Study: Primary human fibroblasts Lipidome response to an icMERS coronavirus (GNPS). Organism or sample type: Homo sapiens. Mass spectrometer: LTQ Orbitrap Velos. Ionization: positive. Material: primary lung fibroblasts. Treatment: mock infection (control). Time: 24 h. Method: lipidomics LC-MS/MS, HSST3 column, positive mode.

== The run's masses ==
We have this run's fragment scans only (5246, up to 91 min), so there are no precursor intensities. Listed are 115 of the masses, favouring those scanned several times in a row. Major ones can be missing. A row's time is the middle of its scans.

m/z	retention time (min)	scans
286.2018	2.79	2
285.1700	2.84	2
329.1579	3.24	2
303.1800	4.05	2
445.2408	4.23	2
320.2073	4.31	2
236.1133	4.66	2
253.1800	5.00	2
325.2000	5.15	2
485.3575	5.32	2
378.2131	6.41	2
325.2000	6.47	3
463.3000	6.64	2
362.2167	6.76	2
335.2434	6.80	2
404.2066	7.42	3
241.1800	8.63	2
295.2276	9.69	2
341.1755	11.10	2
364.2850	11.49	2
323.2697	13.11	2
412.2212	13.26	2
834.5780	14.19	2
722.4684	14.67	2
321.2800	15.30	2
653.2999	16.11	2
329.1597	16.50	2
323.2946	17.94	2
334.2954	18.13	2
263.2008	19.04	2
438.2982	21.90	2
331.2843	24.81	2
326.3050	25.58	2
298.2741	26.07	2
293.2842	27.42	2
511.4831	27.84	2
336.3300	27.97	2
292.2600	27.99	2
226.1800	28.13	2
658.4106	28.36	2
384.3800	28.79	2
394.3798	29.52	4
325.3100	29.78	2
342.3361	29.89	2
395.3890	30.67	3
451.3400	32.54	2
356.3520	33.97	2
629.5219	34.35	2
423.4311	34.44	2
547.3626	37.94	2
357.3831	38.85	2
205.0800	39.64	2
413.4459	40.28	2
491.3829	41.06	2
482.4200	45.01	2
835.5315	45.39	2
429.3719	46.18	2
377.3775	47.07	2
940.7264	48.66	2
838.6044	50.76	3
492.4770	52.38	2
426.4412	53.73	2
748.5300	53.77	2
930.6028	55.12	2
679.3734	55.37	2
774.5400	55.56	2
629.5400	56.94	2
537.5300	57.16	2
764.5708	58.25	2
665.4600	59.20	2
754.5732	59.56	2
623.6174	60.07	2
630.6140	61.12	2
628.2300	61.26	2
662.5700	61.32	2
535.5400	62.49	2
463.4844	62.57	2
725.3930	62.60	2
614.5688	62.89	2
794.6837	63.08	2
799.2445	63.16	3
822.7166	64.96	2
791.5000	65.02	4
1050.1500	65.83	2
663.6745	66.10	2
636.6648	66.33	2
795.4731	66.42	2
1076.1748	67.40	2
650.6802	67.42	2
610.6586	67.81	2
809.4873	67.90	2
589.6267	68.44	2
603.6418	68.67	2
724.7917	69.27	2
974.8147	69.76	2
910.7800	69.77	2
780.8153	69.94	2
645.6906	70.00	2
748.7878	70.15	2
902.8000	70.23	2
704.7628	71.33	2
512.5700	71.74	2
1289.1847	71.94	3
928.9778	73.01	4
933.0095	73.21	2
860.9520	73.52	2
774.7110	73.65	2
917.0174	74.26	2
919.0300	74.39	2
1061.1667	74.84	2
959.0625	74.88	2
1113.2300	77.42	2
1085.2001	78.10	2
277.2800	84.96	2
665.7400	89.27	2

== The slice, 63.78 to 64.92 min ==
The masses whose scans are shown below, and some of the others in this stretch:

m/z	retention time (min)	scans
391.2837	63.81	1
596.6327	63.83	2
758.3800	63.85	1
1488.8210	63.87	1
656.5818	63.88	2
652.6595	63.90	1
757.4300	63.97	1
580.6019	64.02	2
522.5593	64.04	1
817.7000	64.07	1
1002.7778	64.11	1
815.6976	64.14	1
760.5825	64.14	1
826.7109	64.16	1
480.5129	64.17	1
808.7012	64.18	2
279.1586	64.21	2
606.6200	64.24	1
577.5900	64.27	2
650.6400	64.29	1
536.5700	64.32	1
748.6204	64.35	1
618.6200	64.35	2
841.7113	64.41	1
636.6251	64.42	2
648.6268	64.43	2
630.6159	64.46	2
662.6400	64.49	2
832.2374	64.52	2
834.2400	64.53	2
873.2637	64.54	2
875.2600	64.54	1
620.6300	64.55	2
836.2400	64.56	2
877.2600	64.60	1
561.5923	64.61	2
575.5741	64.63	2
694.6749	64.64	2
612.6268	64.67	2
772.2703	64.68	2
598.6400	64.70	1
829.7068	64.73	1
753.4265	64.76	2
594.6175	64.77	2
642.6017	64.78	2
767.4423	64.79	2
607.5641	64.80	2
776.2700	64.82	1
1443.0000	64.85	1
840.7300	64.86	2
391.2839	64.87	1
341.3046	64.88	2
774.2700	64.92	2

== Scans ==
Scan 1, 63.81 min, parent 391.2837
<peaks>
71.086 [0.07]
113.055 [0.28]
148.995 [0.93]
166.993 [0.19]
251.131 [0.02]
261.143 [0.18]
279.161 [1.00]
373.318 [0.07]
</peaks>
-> Ion formula probably C24H39O4+. A better scan would help confirm this. Much of the strong signal is not assigned to this ion.

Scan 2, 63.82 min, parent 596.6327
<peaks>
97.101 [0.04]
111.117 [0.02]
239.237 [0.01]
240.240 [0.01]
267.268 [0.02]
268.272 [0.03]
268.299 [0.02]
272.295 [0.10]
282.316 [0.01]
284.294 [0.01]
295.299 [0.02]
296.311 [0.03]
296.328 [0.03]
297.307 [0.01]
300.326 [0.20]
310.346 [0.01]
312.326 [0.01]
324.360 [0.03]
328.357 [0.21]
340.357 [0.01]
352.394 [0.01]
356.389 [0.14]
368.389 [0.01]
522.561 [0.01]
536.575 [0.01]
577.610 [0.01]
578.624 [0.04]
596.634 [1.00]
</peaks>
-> Neutral losses: H2O to 578.624. Tentative formulas, best first: C39H82NO2+, score 0.88. If right, neutral C39H81NO2, [M+H]+. Under C39H82NO2+: fragments: 578.624 C39H80NO+, 522.561 C35H72NO+, 356.389 C23H50NO+, 352.394 C24H50N+, 340.357 C22H46NO+, 328.357 C21H46NO+, 324.360 C22H46N+, 312.326 C20H42NO+, 300.326 C19H42NO+, 295.299 C20H39O+, 284.294 C18H38NO+, 272.295 C17H38NO+, 268.299 C18H38N+, 267.268 C18H35O+, 239.237 C16H31O+, 111.117 C8H15+, 97.101 C7H13+.

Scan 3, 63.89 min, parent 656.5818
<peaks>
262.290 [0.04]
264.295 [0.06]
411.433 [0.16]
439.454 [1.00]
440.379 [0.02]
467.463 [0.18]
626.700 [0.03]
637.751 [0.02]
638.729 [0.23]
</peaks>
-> Ion formula probably C39H78NO6+. A better scan would help confirm this. Confidence 0.71.
Peaks: 439.454 C29H59O2+

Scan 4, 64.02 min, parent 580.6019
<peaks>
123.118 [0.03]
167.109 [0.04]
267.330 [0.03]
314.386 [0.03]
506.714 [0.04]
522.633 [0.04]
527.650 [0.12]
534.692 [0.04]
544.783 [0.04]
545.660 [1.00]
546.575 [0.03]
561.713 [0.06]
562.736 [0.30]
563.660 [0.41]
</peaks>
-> Ion formula probably C38H78NO2+. A better scan would help confirm this. Much of the strong signal is not assigned to this ion.

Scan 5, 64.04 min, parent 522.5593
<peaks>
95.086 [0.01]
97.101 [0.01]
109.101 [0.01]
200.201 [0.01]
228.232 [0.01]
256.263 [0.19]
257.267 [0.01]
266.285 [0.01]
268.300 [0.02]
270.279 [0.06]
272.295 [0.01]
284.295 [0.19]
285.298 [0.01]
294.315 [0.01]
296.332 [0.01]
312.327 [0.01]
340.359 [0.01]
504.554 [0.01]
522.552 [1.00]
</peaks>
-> Tentative formulas, best first: C35H72NO+, score 0.83. If right, neutral C35H71NO, [M+H]+. Under C35H72NO+: assigned product ions: 504.554 C35H70N+, 294.315 C20H40N+, 284.295 C18H38NO+, 270.279 C17H36NO+, 268.300 C18H38N+, 256.263 C16H34NO+.

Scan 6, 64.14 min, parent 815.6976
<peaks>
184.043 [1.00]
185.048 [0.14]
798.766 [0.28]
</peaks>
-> Ion formula probably C47H96N2O6P+. A better scan would help confirm this. Confidence 0.88.

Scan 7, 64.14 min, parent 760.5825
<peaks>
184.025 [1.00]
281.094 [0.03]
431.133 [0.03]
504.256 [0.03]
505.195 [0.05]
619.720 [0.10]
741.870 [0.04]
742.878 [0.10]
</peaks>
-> Ion formula probably C42H83NO8P+. A better scan would help confirm this. Confidence 0.81.
Peaks: 184.025 C7H6NO5+

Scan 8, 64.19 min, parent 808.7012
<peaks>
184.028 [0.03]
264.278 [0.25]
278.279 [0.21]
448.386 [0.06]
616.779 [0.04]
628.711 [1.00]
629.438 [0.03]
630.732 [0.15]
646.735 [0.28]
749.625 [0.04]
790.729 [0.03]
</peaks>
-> Ion formula probably C49H94NO7+. A better scan would help confirm this.

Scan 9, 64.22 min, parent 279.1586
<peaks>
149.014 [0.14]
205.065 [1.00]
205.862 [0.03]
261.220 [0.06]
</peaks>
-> Composition C16H23O4+; not identified further. A better scan would help confirm this. Much of the strong signal is not assigned to this ion.

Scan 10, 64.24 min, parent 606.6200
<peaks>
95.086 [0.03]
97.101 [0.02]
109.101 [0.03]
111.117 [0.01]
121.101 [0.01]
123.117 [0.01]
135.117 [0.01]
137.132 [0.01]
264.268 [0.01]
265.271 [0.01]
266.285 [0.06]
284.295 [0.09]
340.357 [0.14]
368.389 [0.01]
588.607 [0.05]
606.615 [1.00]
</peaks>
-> Tentatively the lipid Cer 40:0;O2 (C40H81NO3, [M+H-H2O]+). Confidence 0.60.
Peaks: 606.615 C40H80NO2+ precursor; 588.607 C40H78NO+ (H2O lost); 340.357 C22H46NO+; 284.295 C18H38NO+; 266.285 C18H36N+; 264.268 C18H34N+; 137.132 C10H17+; 123.117 C9H15+; 121.101 C9H13+; 111.117 C8H15+; 109.101 C8H13+; 97.101 C7H13+; 95.086 C7H11+

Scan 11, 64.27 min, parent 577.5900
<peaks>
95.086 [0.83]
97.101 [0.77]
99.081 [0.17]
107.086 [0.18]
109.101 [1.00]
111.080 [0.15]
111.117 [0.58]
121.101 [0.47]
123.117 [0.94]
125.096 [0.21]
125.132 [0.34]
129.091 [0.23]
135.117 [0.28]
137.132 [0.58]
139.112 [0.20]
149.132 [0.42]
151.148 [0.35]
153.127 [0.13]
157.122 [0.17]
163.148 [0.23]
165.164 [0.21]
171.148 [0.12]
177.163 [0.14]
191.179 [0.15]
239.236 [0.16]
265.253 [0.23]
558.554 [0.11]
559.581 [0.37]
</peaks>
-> C39H77O2+; most likely C39H76O2 as [M+H]+. No structure assigned. Confidence 0.80.
Peaks: 559.581 C39H75O+ (H2O lost); 265.253 C18H33O+; 239.236 C16H31O+; 191.179 C14H23+; 177.163 C13H21+; 165.164 C12H21+; 163.148 C12H19+; 157.122 C9H17O2+; 153.127 C10H17O+; 151.148 C11H19+; 149.132 C11H17+; 139.112 C9H15O+; 137.132 C10H17+; 135.117 C10H15+; 129.091 C7H13O2+; 125.132 C9H17+; 125.096 C8H13O+; 123.117 C9H15+; 121.101 C9H13+; 111.117 C8H15+; 111.080 C7H11O+; 109.101 C8H13+; 107.086 C8H11+; 99.081 C6H11O+; 97.101 C7H13+; 95.086 C7H11+

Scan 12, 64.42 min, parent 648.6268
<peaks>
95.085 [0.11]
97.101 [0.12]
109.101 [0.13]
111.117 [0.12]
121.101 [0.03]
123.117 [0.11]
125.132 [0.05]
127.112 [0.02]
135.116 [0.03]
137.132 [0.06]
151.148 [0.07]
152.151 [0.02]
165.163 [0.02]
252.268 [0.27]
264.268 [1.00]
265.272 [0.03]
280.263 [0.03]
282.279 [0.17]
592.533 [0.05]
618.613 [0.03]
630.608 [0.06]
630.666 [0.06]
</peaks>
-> The fragments point to ceramide: Cer 18:1;O2/24:1, C42H81NO3, [M+H]+.
Peaks: 282.279 C18H36NO+; 264.268 C18H34N+; 252.268 C17H34N+; 151.148 C11H19+; 137.132 C10H17+; 125.132 C9H17+; 123.117 C9H15+; 111.117 C8H15+; 109.101 C8H13+; 97.101 C7H13+; 95.085 C7H11+

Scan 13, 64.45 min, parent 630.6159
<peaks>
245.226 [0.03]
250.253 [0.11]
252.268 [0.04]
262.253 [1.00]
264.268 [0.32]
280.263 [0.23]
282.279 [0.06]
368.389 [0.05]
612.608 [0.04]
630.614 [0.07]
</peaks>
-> Comes out with scan 12, and the two masses fit one molecule, C42H81NO3, as [M+H]+ there and [M+H-H2O]+ here. Lipid: Cer 42:2;O2 (C42H81NO3, [M+H-H2O]+).
Peaks: 630.614 C42H80NO2+ precursor; 368.389 C24H50NO+; 282.279 C18H36NO+; 280.263 C18H34NO+; 264.268 C18H34N+; 262.253 C18H32N+; 250.253 C17H32N+

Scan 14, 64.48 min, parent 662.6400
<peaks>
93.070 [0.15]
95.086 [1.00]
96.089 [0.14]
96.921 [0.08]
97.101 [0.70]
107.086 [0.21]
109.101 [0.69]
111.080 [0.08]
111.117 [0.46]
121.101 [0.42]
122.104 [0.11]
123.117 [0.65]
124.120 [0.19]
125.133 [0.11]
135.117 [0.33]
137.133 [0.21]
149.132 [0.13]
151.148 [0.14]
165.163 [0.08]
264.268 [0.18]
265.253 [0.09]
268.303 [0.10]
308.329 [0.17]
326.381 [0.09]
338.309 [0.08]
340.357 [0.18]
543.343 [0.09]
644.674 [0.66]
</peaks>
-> Lipid Cer 43:2;O2 (C43H83NO3, [M+H]+); chains and positions are not fixed. Confidence 0.92.
Peaks: 340.357 C22H46NO+; 308.329 C21H42N+; 265.253 C18H33O+; 264.268 C18H34N+; 165.163 C12H21+; 151.148 C11H19+; 149.132 C11H17+; 137.133 C10H17+; 135.117 C10H15+; 125.133 C9H17+; 123.117 C9H15+; 121.101 C9H13+; 111.117 C8H15+; 111.080 C7H11O+; 109.101 C8H13+; 107.086 C8H11+; 97.101 C7H13+; 95.086 C7H11+; 93.070 C7H9+

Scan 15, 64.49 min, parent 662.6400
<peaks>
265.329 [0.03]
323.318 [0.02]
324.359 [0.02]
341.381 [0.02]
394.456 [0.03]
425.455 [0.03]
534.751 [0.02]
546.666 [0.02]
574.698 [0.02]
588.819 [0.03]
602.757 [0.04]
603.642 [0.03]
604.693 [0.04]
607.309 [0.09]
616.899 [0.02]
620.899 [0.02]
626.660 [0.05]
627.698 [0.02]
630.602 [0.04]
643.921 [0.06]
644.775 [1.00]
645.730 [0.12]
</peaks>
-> Composition C43H84NO3+; not identified further. A better scan would help confirm this.

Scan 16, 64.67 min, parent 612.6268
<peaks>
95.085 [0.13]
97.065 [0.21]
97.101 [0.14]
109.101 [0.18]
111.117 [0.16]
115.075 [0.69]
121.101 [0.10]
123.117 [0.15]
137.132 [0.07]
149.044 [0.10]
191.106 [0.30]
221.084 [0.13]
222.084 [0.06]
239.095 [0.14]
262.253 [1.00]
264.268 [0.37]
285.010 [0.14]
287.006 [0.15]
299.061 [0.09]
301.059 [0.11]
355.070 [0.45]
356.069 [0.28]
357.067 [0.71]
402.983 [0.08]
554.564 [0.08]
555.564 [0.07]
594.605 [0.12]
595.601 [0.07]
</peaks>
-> Fragments with one fitting formula: 123.117 C9H15+, 121.101 C9H13+, 111.117 C8H15+, 109.101 C8H13+, 97.101 C7H13+, 95.085 C7H11+.

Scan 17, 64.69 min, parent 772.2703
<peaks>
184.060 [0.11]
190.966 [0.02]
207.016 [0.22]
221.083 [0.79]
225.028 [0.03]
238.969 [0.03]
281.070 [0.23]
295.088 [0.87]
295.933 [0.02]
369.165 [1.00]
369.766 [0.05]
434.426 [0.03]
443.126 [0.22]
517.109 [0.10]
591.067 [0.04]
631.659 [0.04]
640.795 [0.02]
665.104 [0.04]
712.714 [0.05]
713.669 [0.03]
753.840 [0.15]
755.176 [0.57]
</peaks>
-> Likely siloxane background ion. A better scan would help confirm this. Confidence 0.93.

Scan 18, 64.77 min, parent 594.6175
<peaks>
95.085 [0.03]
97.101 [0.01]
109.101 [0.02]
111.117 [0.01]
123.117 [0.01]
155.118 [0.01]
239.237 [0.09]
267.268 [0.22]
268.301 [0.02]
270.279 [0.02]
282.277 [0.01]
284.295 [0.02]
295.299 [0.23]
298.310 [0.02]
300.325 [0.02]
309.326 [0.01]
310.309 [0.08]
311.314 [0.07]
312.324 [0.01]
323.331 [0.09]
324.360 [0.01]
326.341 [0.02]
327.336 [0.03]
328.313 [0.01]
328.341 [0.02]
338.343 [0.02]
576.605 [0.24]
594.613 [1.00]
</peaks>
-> C39H80NO2+; most likely C39H79NO2 as [M+H]+. No structure assigned. A better scan would help confirm this. Confidence 0.75.
Peaks: 594.613 C39H80NO2+ precursor; 576.605 C39H78NO+ (H2O lost); 338.343 C22H44NO+; 326.341 C21H44NO+; 324.360 C22H46N+; 323.331 C22H43O+; 312.324 C20H42NO+; 310.309 C20H40NO+; 300.325 C19H42NO+; 298.310 C19H40NO+; 295.299 C20H39O+; 284.295 C18H38NO+; 282.277 C18H36NO+; 270.279 C17H36NO+; 268.301 C18H38N+; 267.268 C18H35O+; 239.237 C16H31O+; 123.117 C9H15+; 111.117 C8H15+; 109.101 C8H13+; 97.101 C7H13+; 95.085 C7H11+

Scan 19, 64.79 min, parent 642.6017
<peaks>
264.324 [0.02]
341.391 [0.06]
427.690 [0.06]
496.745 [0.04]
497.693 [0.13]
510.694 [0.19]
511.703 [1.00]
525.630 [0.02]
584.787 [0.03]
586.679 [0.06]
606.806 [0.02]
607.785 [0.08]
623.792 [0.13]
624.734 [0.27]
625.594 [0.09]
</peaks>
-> Ion formula probably C39H80NO5+. A better scan would help confirm this.

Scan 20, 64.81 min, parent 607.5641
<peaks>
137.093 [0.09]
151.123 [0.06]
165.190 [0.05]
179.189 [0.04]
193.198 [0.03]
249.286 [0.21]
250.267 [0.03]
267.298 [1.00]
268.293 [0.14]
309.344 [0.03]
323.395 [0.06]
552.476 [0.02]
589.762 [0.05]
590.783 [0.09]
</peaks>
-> Composition C39H75O4+; not identified further. A better scan would help confirm this.

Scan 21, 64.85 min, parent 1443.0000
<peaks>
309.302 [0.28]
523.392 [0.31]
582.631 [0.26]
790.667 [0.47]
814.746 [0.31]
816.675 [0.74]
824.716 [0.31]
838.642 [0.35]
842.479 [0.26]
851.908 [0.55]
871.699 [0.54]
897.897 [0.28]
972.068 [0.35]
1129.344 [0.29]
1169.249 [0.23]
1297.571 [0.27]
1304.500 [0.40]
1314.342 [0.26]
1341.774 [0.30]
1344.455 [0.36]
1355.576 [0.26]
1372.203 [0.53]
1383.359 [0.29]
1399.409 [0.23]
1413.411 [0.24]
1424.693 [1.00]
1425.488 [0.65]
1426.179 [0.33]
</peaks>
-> Ion formula probably C79H146NO17P2+. A better scan would help confirm this. Much of the strong signal is not assigned to this ion.

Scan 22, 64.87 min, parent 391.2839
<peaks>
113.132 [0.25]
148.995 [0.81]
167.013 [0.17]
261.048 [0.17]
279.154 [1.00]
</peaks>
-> Ion formula probably C24H39O4+. A better scan would help confirm this. Much of the strong signal is not assigned to this ion.

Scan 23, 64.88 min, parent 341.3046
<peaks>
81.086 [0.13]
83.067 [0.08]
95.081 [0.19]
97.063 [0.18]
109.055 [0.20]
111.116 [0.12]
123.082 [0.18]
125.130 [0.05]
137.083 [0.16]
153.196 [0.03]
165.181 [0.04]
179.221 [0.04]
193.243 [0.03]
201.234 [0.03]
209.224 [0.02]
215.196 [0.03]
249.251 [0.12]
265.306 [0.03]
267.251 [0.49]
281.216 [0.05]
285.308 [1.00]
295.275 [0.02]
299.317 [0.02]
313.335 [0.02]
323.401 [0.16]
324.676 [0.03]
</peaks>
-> Composition C21H41O3+; not identified further. A better scan would help confirm this.

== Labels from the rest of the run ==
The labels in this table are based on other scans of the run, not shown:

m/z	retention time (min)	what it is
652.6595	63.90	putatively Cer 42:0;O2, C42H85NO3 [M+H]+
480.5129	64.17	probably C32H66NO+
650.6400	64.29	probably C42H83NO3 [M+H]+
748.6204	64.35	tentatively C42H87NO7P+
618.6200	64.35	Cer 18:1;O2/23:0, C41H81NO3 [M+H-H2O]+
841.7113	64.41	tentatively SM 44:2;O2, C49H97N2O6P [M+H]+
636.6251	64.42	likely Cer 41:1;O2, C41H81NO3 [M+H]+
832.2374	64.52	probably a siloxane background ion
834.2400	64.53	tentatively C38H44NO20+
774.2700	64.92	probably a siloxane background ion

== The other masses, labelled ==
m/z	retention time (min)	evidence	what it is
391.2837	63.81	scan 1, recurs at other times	tentatively C24H39O4+ (the spectrum may be mixed) (perhaps background, or a peak's tail)
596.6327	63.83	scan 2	unlabelled
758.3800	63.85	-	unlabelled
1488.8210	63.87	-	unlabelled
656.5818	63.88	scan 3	tentatively C39H78NO6+
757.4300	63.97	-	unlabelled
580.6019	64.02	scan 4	tentatively C38H78NO2+ (the spectrum may be mixed)
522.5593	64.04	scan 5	unlabelled
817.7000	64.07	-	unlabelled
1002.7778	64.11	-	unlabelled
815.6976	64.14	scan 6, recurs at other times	tentatively C47H96N2O6P+ (perhaps background, or a peak's tail)
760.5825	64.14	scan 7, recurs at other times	tentatively C42H83NO8P+ (perhaps background, or a peak's tail)
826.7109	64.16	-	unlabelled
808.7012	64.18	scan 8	tentatively C49H94NO7+
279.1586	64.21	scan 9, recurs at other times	probably C16H23O4+ (the spectrum may be mixed) (perhaps background, or a peak's tail)
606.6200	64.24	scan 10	tentatively Cer 40:0;O2, C40H81NO3 [M+H-H2O]+
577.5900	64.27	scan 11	probably C39H76O2 [M+H]+
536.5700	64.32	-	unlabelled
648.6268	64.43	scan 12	Cer 18:1;O2/24:1, C42H81NO3 [M+H]+
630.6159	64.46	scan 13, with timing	probably [M+H-H2O]+ of the molecule that gives 648.6268 (Cer 18:1;O2/24:1)
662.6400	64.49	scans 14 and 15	Cer 43:2;O2, C43H83NO3 [M+H]+
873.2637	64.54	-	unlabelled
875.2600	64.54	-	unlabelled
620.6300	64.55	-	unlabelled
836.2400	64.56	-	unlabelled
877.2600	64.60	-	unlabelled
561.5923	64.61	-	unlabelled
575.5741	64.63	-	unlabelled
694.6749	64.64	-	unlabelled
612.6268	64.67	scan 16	unlabelled
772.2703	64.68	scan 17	probably a siloxane background ion
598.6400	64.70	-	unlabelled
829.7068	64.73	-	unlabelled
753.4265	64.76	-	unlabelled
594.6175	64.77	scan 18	probably C39H79NO2 [M+H]+
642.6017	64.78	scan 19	tentatively C39H80NO5+
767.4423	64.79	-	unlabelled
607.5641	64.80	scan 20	probably C39H75O4+
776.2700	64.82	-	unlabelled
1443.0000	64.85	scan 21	tentatively C79H146NO17P2+ (the spectrum may be mixed)
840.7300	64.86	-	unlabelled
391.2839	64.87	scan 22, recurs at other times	tentatively C24H39O4+ (the spectrum may be mixed) (perhaps background, or a peak's tail)
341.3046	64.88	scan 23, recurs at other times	probably C21H41O3+ (perhaps background, or a peak's tail)

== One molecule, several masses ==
- At 64.43 min, 2 masses probably come from one molecule, Cer 18:1;O2/24:1 (C42H81NO3): 648.6268 [M+H]+ and 630.6159 [M+H-H2O]+.